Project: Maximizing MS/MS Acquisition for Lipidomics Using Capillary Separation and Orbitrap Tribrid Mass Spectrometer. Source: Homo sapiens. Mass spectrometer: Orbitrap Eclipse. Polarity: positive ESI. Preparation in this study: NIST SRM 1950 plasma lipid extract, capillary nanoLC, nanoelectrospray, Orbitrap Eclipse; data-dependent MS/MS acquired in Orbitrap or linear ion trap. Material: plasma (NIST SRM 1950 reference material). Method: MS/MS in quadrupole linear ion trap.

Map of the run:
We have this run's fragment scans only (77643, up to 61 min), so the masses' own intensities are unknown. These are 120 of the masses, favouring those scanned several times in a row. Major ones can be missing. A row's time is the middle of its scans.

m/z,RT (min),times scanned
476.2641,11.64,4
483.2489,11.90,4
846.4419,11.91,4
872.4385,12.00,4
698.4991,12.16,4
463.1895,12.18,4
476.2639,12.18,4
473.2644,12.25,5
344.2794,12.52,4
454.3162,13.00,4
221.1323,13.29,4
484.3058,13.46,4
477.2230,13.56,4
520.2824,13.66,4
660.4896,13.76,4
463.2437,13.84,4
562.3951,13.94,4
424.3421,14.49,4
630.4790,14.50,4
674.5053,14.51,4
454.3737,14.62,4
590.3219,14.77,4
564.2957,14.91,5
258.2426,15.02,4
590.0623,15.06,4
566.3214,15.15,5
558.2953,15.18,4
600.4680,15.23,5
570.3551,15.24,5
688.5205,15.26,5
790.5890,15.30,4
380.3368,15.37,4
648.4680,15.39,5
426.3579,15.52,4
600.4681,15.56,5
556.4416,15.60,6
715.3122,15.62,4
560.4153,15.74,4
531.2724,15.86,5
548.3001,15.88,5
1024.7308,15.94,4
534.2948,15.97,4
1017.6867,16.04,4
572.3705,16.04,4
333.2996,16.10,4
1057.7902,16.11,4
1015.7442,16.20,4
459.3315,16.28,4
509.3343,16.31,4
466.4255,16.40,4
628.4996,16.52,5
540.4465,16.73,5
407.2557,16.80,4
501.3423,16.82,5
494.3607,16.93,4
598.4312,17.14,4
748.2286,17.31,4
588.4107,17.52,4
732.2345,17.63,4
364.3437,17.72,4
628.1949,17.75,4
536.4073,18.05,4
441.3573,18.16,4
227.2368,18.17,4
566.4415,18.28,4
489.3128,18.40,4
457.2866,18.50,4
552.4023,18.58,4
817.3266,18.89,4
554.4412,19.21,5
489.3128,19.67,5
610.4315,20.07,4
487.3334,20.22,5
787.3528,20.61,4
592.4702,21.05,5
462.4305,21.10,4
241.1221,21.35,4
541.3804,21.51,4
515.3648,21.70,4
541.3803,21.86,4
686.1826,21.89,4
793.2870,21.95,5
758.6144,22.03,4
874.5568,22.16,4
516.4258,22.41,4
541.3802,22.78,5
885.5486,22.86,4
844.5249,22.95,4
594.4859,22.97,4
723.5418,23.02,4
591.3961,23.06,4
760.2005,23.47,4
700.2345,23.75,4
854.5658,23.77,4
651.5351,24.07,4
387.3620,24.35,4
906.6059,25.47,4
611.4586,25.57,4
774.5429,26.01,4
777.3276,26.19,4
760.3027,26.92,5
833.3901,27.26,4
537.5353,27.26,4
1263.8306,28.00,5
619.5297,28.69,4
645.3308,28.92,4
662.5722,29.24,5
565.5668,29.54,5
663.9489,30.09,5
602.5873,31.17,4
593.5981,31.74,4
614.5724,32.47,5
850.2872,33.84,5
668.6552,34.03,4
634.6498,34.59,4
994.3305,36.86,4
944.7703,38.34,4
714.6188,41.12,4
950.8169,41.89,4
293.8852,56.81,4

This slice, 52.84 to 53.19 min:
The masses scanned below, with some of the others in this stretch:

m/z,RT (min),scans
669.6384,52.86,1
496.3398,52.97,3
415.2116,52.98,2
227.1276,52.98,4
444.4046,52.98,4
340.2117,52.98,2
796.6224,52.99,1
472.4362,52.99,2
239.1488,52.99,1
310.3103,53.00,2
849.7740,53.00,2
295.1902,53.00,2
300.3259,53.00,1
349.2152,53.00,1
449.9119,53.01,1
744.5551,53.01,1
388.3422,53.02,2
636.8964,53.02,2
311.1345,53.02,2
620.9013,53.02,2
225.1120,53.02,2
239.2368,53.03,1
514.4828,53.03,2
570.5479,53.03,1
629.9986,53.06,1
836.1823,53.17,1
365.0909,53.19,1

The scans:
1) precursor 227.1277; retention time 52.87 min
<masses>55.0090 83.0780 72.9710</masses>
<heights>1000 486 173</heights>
Ion formula C12H19O4+; adduct and structure open. This scan alone may not settle the call. Some main peaks are unassigned, so the spectrum may be mixed.

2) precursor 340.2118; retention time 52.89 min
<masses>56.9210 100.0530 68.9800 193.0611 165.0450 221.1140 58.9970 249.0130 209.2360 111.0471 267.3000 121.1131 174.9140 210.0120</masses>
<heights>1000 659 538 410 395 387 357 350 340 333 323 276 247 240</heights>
Best ion formula, uncertain: C18H30NO5+. This scan alone may not settle the call. Some main peaks are unassigned, so the spectrum may be mixed.

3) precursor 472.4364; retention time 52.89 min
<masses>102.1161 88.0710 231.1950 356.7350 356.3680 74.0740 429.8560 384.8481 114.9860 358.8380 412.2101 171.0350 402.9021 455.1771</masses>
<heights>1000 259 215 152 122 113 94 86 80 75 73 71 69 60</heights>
Best ion formula, uncertain: C28H58NO4+. Some main peaks are unassigned, so the spectrum may be mixed.

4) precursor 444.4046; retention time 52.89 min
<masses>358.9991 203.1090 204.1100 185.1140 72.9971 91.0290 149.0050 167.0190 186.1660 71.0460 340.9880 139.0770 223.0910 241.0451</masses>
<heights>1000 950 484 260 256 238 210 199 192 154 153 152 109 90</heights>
Ion formula C26H54NO4+; adduct and structure open. This scan alone may not settle the call. Some main peaks are unassigned, so the spectrum may be mixed.

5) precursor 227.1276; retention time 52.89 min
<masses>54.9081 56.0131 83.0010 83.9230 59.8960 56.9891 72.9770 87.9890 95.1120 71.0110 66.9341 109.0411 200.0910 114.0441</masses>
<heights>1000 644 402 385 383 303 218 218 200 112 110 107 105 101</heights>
Ion formula C12H19O4+; adduct and structure open. This scan alone may not settle the call. Some main peaks are unassigned, so the spectrum may be mixed.

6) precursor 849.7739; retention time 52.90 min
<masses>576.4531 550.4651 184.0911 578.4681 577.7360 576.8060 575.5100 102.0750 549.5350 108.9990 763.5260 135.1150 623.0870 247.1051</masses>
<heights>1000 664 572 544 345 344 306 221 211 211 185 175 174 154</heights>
Best ion formula, uncertain: C53H102NO6+. What was isolated is the M+1 isotope of that ion.

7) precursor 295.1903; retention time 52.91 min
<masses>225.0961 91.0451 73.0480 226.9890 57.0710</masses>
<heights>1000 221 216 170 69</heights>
Reads as siloxane background ion. This scan alone may not settle the call. Estimated probability 0.93.

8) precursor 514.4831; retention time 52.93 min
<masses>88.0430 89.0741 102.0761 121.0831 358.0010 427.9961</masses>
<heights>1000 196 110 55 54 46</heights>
Best ion formula, uncertain: C31H64NO4+. This scan alone may not settle the call. Some main peaks are unassigned, so the spectrum may be mixed.

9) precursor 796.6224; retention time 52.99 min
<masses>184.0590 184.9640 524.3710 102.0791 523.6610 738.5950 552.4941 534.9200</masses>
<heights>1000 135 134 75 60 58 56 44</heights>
Tentatively the lipid PC 38:2 (C46H88NO8P, [M+H-H2O]+). Estimated probability 0.57.
Assigned peaks: 184.0590 C8H10NO4+ | 524.3710 C26H55NO7P+

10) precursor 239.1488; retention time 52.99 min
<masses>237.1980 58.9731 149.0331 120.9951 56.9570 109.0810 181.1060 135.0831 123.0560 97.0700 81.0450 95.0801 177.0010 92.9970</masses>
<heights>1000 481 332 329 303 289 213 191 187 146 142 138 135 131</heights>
Unassigned.

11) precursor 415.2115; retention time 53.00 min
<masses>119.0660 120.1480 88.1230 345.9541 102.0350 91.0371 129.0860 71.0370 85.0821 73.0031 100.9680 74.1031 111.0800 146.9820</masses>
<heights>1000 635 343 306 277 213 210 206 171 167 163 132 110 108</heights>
Best ion formula, uncertain: C24H31O6+. This scan alone may not settle the call. Some main peaks are unassigned, so the spectrum may be mixed.

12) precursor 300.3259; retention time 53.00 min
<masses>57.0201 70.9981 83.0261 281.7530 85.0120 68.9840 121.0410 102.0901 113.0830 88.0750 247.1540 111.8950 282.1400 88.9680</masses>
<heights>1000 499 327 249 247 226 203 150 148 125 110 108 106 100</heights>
Best ion formula, uncertain: C19H42NO+.

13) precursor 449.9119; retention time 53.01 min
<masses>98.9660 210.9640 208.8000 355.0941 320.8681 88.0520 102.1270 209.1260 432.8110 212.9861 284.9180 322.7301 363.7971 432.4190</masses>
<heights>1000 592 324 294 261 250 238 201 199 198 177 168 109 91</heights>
Mass differences fit C5H7NO3 to 320.8681.

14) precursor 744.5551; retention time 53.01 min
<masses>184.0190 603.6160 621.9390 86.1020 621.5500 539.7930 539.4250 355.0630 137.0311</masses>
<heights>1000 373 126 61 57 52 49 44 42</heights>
Best ion formula, uncertain: C41H79NO8P+. This scan alone may not settle the call. Some main peaks are unassigned, so the spectrum may be mixed.

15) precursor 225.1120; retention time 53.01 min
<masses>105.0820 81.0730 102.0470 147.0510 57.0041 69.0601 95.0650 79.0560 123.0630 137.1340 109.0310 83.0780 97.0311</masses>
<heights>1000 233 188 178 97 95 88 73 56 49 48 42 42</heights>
Ion formula C12H17O4+; adduct and structure open. This scan alone may not settle the call.

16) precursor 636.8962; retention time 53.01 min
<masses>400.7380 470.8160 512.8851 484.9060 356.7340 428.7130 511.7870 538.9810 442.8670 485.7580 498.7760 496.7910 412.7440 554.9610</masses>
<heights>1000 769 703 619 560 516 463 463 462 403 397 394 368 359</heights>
Reads as inorganic or metal-containing ion. Estimated probability 0.65.

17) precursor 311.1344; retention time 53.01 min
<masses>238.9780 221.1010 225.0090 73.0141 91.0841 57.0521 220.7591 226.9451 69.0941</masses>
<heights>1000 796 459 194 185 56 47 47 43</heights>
Reads as siloxane background ion. This scan alone may not settle the call. Estimated probability 0.93.

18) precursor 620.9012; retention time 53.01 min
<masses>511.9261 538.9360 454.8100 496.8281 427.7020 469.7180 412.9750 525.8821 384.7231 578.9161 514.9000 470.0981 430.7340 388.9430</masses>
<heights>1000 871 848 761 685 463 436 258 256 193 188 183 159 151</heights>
Reads as inorganic or metal-containing ion. Estimated probability 0.65.

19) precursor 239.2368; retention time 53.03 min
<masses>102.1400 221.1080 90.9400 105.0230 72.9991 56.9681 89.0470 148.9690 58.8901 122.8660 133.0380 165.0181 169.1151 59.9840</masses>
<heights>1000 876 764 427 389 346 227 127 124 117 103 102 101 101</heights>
Unknown.

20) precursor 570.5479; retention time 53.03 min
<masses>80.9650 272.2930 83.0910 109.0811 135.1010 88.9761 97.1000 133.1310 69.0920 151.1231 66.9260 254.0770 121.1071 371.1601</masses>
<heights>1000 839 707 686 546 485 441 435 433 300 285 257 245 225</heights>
Unknown.

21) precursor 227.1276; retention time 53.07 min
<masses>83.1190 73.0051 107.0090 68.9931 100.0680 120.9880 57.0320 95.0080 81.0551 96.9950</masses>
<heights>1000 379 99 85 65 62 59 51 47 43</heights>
Ion formula C12H19O4+; adduct and structure open. This scan alone may not settle the call. Some main peaks are unassigned, so the spectrum may be mixed.

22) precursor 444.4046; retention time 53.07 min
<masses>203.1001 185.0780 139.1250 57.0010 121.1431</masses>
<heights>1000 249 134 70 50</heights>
Ion formula C26H54NO4+; adduct and structure open. This scan alone may not settle the call. Some main peaks are unassigned, so the spectrum may be mixed.

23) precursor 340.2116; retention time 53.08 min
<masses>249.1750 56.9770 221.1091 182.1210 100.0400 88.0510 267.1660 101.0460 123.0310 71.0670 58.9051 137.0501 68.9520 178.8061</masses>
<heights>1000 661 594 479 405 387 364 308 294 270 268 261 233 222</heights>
Best ion formula, uncertain: C18H30NO5+.

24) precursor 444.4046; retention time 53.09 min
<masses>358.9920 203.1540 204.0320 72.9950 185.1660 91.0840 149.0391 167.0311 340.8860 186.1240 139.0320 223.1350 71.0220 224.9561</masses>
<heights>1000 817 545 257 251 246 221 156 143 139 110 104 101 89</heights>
Ion formula C26H54NO4+; adduct and structure open. This scan alone may not settle the call. Some main peaks are unassigned, so the spectrum may be mixed.

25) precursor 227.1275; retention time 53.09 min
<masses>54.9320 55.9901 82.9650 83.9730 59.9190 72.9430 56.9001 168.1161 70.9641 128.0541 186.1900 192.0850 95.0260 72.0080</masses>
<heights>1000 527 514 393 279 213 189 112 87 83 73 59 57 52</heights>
Ion formula C12H19O4+; adduct and structure open. This scan alone may not settle the call. Some main peaks are unassigned, so the spectrum may be mixed.

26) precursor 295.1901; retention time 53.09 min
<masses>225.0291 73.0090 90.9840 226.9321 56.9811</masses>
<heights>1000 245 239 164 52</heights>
Reads as siloxane background ion. This scan alone may not settle the call. Estimated probability 0.93.

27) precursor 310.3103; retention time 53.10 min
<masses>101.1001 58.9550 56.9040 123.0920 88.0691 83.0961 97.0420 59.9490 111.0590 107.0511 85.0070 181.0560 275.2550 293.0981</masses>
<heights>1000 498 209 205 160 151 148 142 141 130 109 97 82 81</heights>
Best ion formula, uncertain: C20H40NO+. Some main peaks are unassigned, so the spectrum may be mixed.

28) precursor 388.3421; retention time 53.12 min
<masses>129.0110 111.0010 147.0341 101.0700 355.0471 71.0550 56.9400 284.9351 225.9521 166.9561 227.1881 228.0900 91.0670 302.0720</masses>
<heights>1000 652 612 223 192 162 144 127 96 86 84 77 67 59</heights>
Best ion formula, uncertain: C22H46NO4+. Some main peaks are unassigned, so the spectrum may be mixed.

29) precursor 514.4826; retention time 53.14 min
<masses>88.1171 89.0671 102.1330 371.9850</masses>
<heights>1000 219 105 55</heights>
Best ion formula, uncertain: C31H64NO4+. This scan alone may not settle the call. Some main peaks are unassigned, so the spectrum may be mixed.

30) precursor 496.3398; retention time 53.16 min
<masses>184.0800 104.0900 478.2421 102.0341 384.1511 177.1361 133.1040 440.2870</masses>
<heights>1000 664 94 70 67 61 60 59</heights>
Best ion formula, uncertain: C24H51NO7P+.

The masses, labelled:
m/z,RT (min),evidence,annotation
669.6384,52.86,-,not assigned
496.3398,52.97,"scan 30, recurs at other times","tentatively C24H51NO7P+ (perhaps background, or a peak's tail)"
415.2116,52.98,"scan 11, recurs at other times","tentatively C24H31O6+ (the spectrum may be mixed) (perhaps background, or a peak's tail)"
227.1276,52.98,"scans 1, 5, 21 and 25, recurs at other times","probably C12H19O4+ (the spectrum may be mixed) (perhaps background, or a peak's tail)"
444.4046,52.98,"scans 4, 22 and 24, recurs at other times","probably C26H54NO4+ (the spectrum may be mixed) (perhaps background, or a peak's tail)"
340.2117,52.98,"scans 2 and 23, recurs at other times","tentatively C18H30NO5+ (the spectrum may be mixed) (perhaps background, or a peak's tail)"
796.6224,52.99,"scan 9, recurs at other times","tentatively PC 38:2, C46H88NO8P [M+H-H2O]+ (perhaps background, or a peak's tail)"
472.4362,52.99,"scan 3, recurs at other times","tentatively C28H58NO4+ (the spectrum may be mixed) (perhaps background, or a peak's tail)"
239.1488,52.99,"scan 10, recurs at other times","not assigned (perhaps background, or a peak's tail)"
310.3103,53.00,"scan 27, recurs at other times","tentatively C20H40NO+ (the spectrum may be mixed) (perhaps background, or a peak's tail)"
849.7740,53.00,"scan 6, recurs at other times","perhaps an isotope peak of C53H102NO6+ (perhaps background, or a peak's tail)"
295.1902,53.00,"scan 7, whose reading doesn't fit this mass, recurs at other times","not assigned (perhaps background, or a peak's tail)"
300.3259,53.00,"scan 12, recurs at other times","tentatively C19H42NO+ (perhaps background, or a peak's tail)"
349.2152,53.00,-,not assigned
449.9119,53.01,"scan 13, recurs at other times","not assigned (perhaps background, or a peak's tail)"
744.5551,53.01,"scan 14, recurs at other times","tentatively C41H79NO8P+ (the spectrum may be mixed) (perhaps background, or a peak's tail)"
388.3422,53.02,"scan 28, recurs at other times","tentatively C22H46NO4+ (the spectrum may be mixed) (perhaps background, or a peak's tail)"
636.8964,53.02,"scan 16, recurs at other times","probably an inorganic or metal-containing ion (perhaps background, or a peak's tail)"
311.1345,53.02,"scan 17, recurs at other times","probably a siloxane background ion (perhaps background, or a peak's tail)"
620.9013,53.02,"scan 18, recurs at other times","probably an inorganic or metal-containing ion (perhaps background, or a peak's tail)"
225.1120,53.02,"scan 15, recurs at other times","probably C12H17O4+ (perhaps background, or a peak's tail)"
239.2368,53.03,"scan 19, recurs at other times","not assigned (perhaps background, or a peak's tail)"
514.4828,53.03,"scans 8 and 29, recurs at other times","tentatively C31H64NO4+ (the spectrum may be mixed) (perhaps background, or a peak's tail)"
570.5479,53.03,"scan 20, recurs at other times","not assigned (perhaps background, or a peak's tail)"
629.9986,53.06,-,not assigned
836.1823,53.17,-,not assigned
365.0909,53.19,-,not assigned